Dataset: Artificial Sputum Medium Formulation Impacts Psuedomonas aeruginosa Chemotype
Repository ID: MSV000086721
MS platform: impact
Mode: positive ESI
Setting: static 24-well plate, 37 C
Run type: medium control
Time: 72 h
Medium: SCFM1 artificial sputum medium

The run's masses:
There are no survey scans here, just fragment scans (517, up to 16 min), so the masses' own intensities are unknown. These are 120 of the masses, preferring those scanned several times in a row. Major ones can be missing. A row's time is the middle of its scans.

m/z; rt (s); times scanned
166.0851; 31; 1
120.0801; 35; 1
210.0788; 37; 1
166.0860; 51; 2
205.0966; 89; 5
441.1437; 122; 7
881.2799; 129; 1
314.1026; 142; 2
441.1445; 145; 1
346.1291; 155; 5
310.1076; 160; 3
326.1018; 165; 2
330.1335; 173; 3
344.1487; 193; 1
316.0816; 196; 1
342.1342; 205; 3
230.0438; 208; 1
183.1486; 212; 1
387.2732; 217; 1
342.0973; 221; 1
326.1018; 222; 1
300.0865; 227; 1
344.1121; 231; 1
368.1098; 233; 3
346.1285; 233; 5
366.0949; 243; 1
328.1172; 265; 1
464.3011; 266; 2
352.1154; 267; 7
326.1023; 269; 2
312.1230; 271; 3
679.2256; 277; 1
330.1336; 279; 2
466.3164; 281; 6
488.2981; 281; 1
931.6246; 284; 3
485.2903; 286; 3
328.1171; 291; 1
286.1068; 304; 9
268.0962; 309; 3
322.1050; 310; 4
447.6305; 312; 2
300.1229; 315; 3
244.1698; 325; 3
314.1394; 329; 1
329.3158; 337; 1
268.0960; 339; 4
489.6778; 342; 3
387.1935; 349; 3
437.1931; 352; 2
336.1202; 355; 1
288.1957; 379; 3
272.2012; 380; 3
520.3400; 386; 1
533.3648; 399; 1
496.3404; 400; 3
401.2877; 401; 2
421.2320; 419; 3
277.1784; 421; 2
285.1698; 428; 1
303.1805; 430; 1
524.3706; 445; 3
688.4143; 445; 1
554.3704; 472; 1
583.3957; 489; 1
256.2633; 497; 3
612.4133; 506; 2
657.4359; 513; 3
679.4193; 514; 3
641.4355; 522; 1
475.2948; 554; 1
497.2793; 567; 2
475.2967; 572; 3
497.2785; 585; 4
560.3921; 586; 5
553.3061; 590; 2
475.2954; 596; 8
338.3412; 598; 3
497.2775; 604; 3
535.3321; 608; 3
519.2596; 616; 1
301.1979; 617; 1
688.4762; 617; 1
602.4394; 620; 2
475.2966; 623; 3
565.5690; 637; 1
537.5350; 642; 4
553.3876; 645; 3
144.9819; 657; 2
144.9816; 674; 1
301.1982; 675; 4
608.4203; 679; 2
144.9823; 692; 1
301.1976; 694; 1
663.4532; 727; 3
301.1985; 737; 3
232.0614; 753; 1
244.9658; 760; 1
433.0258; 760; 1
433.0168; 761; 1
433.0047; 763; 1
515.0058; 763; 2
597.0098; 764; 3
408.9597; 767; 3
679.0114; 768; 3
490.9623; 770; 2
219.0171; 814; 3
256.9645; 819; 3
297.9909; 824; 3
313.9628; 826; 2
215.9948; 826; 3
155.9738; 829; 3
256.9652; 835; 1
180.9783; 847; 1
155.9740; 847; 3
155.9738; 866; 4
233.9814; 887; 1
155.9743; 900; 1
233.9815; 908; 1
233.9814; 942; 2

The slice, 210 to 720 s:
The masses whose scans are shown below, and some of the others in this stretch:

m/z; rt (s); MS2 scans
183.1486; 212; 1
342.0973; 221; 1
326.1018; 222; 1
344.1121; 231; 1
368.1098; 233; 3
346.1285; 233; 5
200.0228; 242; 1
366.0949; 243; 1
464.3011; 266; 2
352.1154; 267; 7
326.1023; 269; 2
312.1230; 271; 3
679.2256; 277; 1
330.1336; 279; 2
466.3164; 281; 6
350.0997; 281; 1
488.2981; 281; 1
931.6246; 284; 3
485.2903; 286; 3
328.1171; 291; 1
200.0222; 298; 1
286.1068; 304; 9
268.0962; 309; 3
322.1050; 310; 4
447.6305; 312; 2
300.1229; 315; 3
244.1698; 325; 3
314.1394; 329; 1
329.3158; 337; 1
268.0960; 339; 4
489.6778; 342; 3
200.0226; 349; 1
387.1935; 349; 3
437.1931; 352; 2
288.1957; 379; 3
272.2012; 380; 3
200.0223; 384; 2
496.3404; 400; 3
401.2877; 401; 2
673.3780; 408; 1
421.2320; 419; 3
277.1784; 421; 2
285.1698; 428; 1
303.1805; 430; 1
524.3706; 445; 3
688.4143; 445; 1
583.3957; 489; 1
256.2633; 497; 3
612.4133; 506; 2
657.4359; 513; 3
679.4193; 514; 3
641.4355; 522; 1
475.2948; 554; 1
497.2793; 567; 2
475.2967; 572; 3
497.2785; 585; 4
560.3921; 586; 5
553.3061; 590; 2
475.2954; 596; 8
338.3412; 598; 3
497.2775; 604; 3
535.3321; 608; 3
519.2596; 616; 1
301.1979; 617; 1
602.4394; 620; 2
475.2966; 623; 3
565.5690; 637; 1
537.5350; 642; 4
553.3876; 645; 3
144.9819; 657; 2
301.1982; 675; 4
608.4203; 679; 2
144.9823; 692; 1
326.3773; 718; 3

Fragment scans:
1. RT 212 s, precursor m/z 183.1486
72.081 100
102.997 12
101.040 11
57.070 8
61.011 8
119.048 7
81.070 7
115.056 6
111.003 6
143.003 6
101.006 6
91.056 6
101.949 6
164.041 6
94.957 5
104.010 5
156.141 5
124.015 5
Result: Likely formula C10H18N2O ([M+H]+, ion C10H19N2O+).
Annotated peaks:
57.070: C4H9+
72.081: C4H10N+
81.070: C6H9+

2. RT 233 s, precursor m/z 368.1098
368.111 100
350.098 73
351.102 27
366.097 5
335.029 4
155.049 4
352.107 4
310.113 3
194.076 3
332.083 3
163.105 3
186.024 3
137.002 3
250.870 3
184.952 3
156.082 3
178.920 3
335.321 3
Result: Tentative composition C18H19NNaO6+. This scan alone may not settle the call.
Annotated peaks:
155.049: C11H7O+
350.098: C18H17NNaO5+ loss of H2O
368.111: precursor

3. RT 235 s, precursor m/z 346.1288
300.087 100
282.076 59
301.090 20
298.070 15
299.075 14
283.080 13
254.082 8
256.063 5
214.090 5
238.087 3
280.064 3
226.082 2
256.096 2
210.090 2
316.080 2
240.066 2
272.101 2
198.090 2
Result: Likely formula C18H19NO6 ([M+H]+, ion C18H20NO6+).
Annotated peaks:
254.082: C15H12NO3+ loss of C3H8O3
282.076: C16H12NO4+
298.070: C16H12NO5+
300.087: C16H14NO5+ loss of C2H6O

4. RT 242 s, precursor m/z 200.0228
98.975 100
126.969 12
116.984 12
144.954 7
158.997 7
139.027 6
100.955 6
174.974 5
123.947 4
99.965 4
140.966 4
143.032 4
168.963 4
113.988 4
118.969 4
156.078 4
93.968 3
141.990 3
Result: Reads as inorganic or metal-containing ion.

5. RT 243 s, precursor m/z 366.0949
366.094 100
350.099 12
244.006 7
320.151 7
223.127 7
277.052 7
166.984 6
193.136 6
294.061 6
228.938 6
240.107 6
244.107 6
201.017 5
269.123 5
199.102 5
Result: Tentative composition C18H17NNaO6+. Another ion of the same compound would help confirm this.

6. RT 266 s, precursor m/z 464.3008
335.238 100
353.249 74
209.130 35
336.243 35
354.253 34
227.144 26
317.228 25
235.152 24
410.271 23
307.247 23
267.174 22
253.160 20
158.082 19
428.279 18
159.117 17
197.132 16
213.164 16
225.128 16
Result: Likely formula C26H41NO6 ([M+H]+, ion C26H42NO6+).
Chance of each structure for C26H41NO6 [M+H]+:
7-oxo-glycodeoxycholate, CC(CCC(=O)NCC(=O)O)C1CCC2C3C(=O)CC4CC(O)CCC4(C)C3CC(O)C12C (49%)
something else (51%)
Annotated peaks:
158.082: C7H12NO3+
159.117: C12H15+
197.132: C15H17+
213.164: C16H21+
225.128: C16H17O+
227.144: C16H19O+
235.152: C11H23O5+
253.160: C18H21O+
307.247: C16H35O5+
317.228: C24H29+
335.238: C24H31O+
353.249: C24H33O2+
428.279: C26H38NO4+ loss of 2 H2O

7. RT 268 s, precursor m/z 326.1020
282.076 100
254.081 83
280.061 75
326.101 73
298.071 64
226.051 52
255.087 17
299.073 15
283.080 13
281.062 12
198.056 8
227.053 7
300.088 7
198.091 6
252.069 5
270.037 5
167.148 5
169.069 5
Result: Tentative composition C18H16NO5+.
Annotated peaks:
198.056: C12H8NO2+
198.091: C13H12NO+
226.051: C13H8NO3+
254.081: C15H12NO3+ loss of C3H4O2
270.037: C14H8NO5+ loss of C4H8
280.061: C16H10NO4+ loss of C2H6O
282.076: C16H12NO4+ loss of C2H4O
298.071: C16H12NO5+ loss of C2H4
326.101: precursor

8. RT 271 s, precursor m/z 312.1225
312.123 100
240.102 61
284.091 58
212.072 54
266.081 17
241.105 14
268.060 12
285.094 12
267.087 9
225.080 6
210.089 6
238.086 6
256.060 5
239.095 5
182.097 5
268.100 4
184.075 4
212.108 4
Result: Likely formula C18H17NO4 ([M+H]+, ion C18H18NO4+).
Chance of each structure for C18H17NO4 [M+H]+:
CCOC(=O)c1oc2c(c1C)c(=O)n1c3c(cccc23)CCC1 (in silico) (10%)
something else (90%)
Annotated peaks:
182.097: C13H12N+
184.075: C12H10NO+
212.072: C13H10NO2+
212.108: C14H14NO+
238.086: C15H12NO2+ loss of C3H6O2
240.102: C15H14NO2+ loss of C3H4O2
256.060: C14H10NO4+ loss of C4H8
266.081: C16H12NO3+ loss of C2H6O
268.060: C15H10NO4+ loss of C3H8
284.091: C16H14NO4+ loss of C2H4
312.123: precursor

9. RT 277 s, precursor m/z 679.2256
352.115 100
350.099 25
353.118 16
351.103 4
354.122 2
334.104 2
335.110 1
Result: Ranked ion formulas (unconfirmed): C32H39O16+, score 0.08.

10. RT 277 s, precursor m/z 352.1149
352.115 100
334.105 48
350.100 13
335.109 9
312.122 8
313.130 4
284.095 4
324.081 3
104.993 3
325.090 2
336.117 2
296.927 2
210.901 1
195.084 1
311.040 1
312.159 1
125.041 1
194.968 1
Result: Ion formula C18H19NNaO5+; adduct and structure open.
Annotated peaks:
324.081: C16H15NNaO5+ loss of C2H4
334.105: C18H17NNaO4+ loss of H2O
352.115: precursor

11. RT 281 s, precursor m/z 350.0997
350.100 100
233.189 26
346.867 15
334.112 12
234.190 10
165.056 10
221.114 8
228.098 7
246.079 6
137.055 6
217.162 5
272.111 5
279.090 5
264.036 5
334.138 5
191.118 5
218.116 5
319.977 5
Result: Tentative composition C18H17NNaO5+. This scan alone may not settle the call.

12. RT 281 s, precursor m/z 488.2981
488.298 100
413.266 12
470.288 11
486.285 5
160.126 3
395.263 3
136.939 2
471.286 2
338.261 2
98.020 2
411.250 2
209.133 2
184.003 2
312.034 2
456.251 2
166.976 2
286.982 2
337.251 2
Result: [M+Na]+ of C26H43NO6; a weak lead is glycocholic acid, CC(CCC(=O)NCC(=O)O)C1CCC2C3C(O)CC4CC(O)CCC4(C)C3CC(O)C12C or something close to it.
Chance of each structure for C26H43NO6 [M+Na]+:
glycocholic acid, CC(CCC(=O)NCC(=O)O)C1CCC2C3C(O)CC4CC(O)CCC4(C)C3CC(O)C12C (7%)
CC(CCC(=O)O)C1CCC2C3C(O)CC4CC(OC(=O)CN)CCC4(C)C3CC(O)C12C (5%)
CC(CCC(=O)NCC(=O)O)C1CCC2C3CC(O)C4CC(O)CCC4(C)C3CC(O)C12C (4%)
something else (84%)
Annotated peaks:
98.020: C2H5NNaO2+
209.133: C16H17+
413.266: C24H38NaO4+ loss of C2H5NO2
470.288: C26H41NNaO5+ loss of H2O
488.298: precursor

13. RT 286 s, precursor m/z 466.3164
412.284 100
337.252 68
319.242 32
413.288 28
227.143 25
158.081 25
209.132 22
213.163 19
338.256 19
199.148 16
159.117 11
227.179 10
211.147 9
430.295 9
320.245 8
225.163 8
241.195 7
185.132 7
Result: Elutes with scan 12, and the two masses fit one molecule, C26H43NO6, as [M+Na]+ there and [M+H]+ here. Neutral formula C26H43NO6 ([M+H]+); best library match glycocholic acid, SMILES CC(CCC(=O)NCC(=O)O)C1CCC2C3C(O)CC4CC(O)CCC4(C)C3CC(O)C12C.
Annotated peaks:
158.081: C7H12NO3+ (*C(C)CCC(=O)NCC(=O)O)
159.117: C12H15+
185.132: C14H17+
199.148: C15H19+
209.132: C16H17+
211.147: C16H19+
213.163: C16H21+
225.163: C17H21+
227.143: C16H19O+
227.179: C17H23+
241.195: C18H25+
319.242: C24H31+
337.252: C24H33O+
412.284: C26H38NO3+ loss of 3 H2O
430.295: C26H40NO4+ loss of 2 H2O

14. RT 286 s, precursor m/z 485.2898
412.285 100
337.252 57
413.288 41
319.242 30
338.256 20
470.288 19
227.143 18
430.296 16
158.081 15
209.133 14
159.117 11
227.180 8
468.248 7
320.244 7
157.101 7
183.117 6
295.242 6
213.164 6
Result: Tentative composition C22H46O9P+. The call may need more than this one scan.

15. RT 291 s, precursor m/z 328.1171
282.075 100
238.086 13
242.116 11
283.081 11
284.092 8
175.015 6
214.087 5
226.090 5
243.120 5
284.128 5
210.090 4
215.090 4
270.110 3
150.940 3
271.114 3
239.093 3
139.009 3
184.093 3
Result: Reads as metal adduct ion.

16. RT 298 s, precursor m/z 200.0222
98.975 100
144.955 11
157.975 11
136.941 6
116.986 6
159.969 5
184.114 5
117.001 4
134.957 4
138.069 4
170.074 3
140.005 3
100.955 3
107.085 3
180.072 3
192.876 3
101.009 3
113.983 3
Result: Reads as inorganic or metal-containing ion.

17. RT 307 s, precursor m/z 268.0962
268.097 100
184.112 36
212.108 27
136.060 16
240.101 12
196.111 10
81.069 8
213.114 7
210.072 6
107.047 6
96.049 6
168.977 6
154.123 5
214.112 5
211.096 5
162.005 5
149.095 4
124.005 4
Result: Ion formula C16H14NO3+; adduct and structure open.

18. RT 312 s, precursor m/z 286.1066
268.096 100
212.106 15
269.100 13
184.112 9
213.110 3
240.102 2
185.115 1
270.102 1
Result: Likely Coumarin 343, O=C(O)c1cc2cc3c4c(c2oc1=O)CCCN4CCC3 (C16H15NO4, [M+H]+).
Chance of each structure for C16H15NO4 [M+H]+:
Coumarin 343, O=C(O)c1cc2cc3c4c(c2oc1=O)CCCN4CCC3 (82%)
something else (18%)
Annotated peaks:
184.112: C13H14N+
212.106: C14H14NO+ loss of C2H2O3
268.096: C16H14NO3+ loss of H2O

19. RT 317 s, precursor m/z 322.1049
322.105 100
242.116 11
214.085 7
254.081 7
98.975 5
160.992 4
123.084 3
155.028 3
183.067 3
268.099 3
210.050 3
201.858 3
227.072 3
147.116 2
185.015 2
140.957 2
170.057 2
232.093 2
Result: Ion formula C17H17NNaO4+; adduct and structure open. Another ion of the same compound would help confirm this.

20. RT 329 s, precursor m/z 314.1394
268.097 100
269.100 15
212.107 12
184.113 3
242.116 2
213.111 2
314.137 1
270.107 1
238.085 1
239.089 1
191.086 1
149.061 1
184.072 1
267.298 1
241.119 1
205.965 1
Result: Coumarin 314, CCOC(=O)c1cc2cc3c4c(c2oc1=O)CCCN4CCC3; C18H19NO4, [M+H]+. No standard was run. Likely class: Coumarins and derivatives.
Chance of each structure for C18H19NO4 [M+H]+:
Coumarin 314, CCOC(=O)c1cc2cc3c4c(c2oc1=O)CCCN4CCC3 (92%)
something else (8%)
Annotated peaks:
212.107: C14H14NO+
268.097: C16H14NO3+ loss of C2H6O
314.137: precursor

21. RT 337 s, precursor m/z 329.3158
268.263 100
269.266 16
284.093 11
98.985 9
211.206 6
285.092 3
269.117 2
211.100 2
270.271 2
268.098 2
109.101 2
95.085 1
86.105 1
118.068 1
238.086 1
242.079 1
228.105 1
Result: [M+H]+ of C19H40N2O2; a weak lead is N,N-dimethyl-3-(tetradecanoylamino)propan-1-amine oxide, CCCCCCCCCCCCCC(=O)NCCC[N+](C)(C)[O-] or something close to it.
Annotated peaks:
211.206: C14H27O+
268.263: C17H34NO+ loss of C2H7NO

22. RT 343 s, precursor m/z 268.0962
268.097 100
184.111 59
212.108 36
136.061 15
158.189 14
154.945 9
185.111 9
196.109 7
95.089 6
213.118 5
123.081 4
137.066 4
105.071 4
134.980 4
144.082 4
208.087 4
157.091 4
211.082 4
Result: Tentative composition C16H14NO3+. Likely class: Coumarins and derivatives.
Annotated peaks:
105.071: C8H9+
184.111: C13H14N+ loss of C3O3
212.108: C14H14NO+ loss of C2O2
268.097: precursor

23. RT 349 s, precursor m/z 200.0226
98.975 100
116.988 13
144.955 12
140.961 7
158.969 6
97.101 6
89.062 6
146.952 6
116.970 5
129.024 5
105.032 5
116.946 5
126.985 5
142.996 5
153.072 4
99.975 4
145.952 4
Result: Reads as inorganic or metal-containing ion.

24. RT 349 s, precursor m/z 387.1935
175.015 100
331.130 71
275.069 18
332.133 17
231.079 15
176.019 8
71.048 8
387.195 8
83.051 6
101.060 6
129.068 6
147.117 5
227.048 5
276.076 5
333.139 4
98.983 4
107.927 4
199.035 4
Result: Tentative composition C19H32O6P+.
Chance of each structure for C19H31O6P [M+H]+:
CC(C)(C)c1ccc(OP2(=O)OCC(CO)(CO)CO2)c(C(C)(C)C)c1 (in silico) (18%)
something else (82%)
Annotated peaks:
71.048: C4H7O+
101.060: C5H9O2+
147.117: C11H15+
175.015: C6H8O4P+
227.048: C10H12O4P+
231.079: C10H16O4P+
275.069: C11H16O6P+
331.130: C15H24O6P+ loss of C4H8
387.195: precursor

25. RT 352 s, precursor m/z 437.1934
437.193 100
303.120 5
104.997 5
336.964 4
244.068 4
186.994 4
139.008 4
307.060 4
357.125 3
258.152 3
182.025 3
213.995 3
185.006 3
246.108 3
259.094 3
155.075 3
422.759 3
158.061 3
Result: Tentative composition C24H30NaO6+. Another ion of the same compound would help confirm this.

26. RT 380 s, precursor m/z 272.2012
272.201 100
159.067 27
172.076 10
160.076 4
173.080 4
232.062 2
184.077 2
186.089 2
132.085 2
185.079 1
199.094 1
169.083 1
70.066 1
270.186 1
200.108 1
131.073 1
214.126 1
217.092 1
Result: Tentatively 2-Nonylquinolin-4(1h)-One, CCCCCCCCCc1cc(=O)c2ccccc2[nH]1 (C18H25NO, [M+H]+).
Chance of each structure for C18H25NO [M+H]+:
2-Nonylquinolin-4(1h)-One, CCCCCCCCCc1cc(=O)c2ccccc2[nH]1 (62%)
3-methyl-2-octyl-1H-quinolin-4-one, CCCCCCCCc1[nH]c2ccccc2c(=O)c1C (4%)
something else (34%)
Annotated peaks:
70.066: C4H8N+
160.076: C10H10NO+
172.076: C11H10NO+
186.089: C12H12NO+ loss of C6H14
272.201: precursor

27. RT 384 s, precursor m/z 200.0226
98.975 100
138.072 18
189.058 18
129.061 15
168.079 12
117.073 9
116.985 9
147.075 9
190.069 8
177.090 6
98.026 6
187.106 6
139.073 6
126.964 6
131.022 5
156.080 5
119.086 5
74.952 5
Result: Reads as inorganic or metal-containing ion. This scan alone may not settle the call.

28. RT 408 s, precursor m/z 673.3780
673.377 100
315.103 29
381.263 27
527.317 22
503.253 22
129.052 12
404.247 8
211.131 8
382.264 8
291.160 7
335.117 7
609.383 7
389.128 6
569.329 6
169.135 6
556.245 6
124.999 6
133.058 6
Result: Tentative composition C32H58NaO13+.
Chance of each structure for C32H58O13 [M+Na]+:
Rha-Rha-C10-C10, CCCCCCCC(CC(=O)O)OC(=O)CC(CCCCCCC)OC1OC(C)C(O)C(O)C1OC1OC(C)C(O)C(O)C1O (40%)
CCCCCCCC(CC(=O)O)OC(=O)CC(CCCCCCC)OC1OC(C)C(O)C(OC2OC(C)C(O)C(O)C2O)C1O (4%)
CCCCCC(C)C(CC(=O)O)OC(=O)CC(OC1OC(C)C(O)C(O)C1OC1OC(C)C(O)C(O)C1O)C(C)CCCCC (3%)
something else (53%)
Annotated peaks:
129.052: C4H10NaO3+
291.160: C17H23O4+
315.103: C12H20NaO8+
335.117: C10H23O12+
389.128: C13H25O13+
527.317: C26H48NaO9+
673.377: precursor

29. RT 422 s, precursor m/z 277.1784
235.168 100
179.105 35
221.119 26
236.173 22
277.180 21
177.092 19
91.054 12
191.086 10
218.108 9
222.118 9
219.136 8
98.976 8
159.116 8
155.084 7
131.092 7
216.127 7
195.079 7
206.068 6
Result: Likely formula C17H24O3 ([M+H]+, ion C17H25O3+).
Annotated peaks:
91.054: C7H7+
159.116: C12H15+
177.092: C11H13O2+
179.105: C11H15O2+ loss of C6H10O
219.136: C14H19O2+ loss of C3H6O
235.168: C15H23O2+ loss of C2H2O
277.180: precursor

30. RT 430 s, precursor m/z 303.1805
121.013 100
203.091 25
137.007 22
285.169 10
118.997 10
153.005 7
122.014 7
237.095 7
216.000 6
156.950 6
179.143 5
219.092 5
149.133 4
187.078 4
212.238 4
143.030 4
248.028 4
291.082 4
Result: Ranked ion formulas (unconfirmed): C16H23N4O2+, score 0.15.

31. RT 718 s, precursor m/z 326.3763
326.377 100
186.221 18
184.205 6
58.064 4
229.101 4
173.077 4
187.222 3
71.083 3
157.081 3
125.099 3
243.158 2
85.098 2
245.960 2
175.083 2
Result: Ion formula C22H48N+; adduct and structure open.
Annotated peaks:
58.064: C3H8N+
184.205: C12H26N+
186.221: C12H28N+
326.377: precursor

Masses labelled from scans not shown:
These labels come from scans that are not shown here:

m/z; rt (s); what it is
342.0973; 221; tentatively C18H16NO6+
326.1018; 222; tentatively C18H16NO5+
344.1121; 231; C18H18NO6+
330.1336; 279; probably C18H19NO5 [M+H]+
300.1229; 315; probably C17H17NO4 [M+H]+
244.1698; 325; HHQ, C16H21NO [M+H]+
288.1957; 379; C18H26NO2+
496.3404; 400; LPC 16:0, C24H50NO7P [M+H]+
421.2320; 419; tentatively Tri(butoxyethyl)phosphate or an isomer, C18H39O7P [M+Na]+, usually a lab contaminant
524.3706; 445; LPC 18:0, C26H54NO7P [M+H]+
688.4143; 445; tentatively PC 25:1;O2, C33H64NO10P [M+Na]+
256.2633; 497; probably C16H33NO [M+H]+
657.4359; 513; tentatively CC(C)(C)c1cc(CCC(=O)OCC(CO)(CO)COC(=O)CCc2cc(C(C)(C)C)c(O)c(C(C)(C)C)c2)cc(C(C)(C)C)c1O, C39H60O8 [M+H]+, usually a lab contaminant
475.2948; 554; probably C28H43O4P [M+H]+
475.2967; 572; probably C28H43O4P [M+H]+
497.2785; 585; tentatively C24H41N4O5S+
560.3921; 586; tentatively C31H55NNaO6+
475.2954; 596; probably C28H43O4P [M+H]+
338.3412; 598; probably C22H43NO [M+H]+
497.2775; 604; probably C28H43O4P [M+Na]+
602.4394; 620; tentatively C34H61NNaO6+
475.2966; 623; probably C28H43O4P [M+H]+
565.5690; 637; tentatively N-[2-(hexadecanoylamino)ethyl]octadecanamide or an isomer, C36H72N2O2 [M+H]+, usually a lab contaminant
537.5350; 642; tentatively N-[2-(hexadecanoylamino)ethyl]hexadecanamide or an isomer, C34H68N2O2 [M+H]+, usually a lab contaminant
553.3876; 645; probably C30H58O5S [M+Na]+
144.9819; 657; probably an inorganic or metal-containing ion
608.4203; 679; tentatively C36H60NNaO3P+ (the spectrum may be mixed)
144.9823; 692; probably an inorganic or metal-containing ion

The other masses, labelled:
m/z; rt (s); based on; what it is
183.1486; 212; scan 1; probably C10H18N2O [M+H]+
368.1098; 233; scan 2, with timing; probably [M+Na]+ of the molecule that gives 346.1285 (C18H19NO6)
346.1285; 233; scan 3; probably C18H19NO6 [M+H]+
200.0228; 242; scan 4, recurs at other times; probably an inorganic or metal-containing ion (perhaps background, or a peak's tail)
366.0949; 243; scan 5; tentatively C18H17NNaO6+
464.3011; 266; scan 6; probably C26H41NO6 [M+H]+
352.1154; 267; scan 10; C18H19NNaO5+
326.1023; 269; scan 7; tentatively C18H16NO5+
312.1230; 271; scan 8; probably C18H17NO4 [M+H]+
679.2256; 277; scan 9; unlabelled
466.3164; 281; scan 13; putatively glycocholic acid, C26H43NO6 [M+H]+
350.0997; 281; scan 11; tentatively C18H17NNaO5+
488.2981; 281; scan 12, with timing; probably [M+Na]+ of the molecule that gives 466.3164 (putatively glycocholic acid)
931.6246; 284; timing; probably [2M+H]+ of the molecule that gives 466.3164 (putatively glycocholic acid)
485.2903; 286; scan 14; tentatively C22H46O9P+
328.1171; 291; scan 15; probably a metal adduct ion
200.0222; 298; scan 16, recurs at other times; probably an inorganic or metal-containing ion (perhaps background, or a peak's tail)
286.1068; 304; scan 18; likely Coumarin 343, C16H15NO4 [M+H]+, usually a lab contaminant
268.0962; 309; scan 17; probably C16H14NO3+
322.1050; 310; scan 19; probably C17H17NNaO4+
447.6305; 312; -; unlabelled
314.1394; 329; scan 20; Coumarin 314, C18H19NO4 [M+H]+, usually a lab contaminant
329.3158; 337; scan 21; tentatively N,N-dimethyl-3-(tetradecanoylamino)propan-1-amine oxide or an isomer, C19H40N2O2 [M+H]+, usually a lab contaminant
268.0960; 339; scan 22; tentatively C16H14NO3+
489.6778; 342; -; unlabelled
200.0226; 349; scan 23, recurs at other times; probably an inorganic or metal-containing ion (perhaps background, or a peak's tail)
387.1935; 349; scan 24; tentatively C19H32O6P+
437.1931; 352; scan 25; tentatively C24H30NaO6+
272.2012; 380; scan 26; tentatively 2-Nonylquinolin-4(1h)-One, C18H25NO [M+H]+
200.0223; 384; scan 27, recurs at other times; probably an inorganic or metal-containing ion (perhaps background, or a peak's tail)
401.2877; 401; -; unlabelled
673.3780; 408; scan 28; tentatively C32H58NaO13+
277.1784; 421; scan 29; probably C17H24O3 [M+H]+
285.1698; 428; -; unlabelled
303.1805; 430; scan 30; unlabelled
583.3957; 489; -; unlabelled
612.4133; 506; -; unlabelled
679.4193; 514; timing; probably [M+Na]+ of the molecule that gives 657.4359 (C39H60O8), usually a lab contaminant
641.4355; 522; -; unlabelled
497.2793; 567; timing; probably [M+Na]+ of the molecule that gives 475.2967 (C28H43O4P)
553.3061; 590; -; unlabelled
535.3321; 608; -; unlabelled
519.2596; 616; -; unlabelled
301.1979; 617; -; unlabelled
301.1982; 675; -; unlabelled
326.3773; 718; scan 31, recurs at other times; C22H48N+ (perhaps background, or a peak's tail)

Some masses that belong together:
- At 233 s, 2 masses probably come from one molecule, C18H19NO6: 346.1285 [M+H]+ and 368.1098 [M+Na]+.
- At 281 s, 3 masses probably come from one molecule, putatively glycocholic acid (C26H43NO6): 466.3164 [M+H]+, 488.2981 [M+Na]+ and 931.6246 [2M+H]+.
- At 513 s, 2 masses probably come from one molecule, tentatively CC(C)(C)c1cc(CCC(=O)OCC(CO)(CO)COC(=O)CCc2cc(C(C)(C)C)c(O)c(C(C)(C)C)c2)cc(C(C)(C)C)c1O (C39H60O8), usually a lab contaminant: 657.4359 [M+H]+ and 679.4193 [M+Na]+.
- At 572 s, 2 masses probably come from one molecule, C28H43O4P: 475.2967 [M+H]+ and 497.2793 [M+Na]+.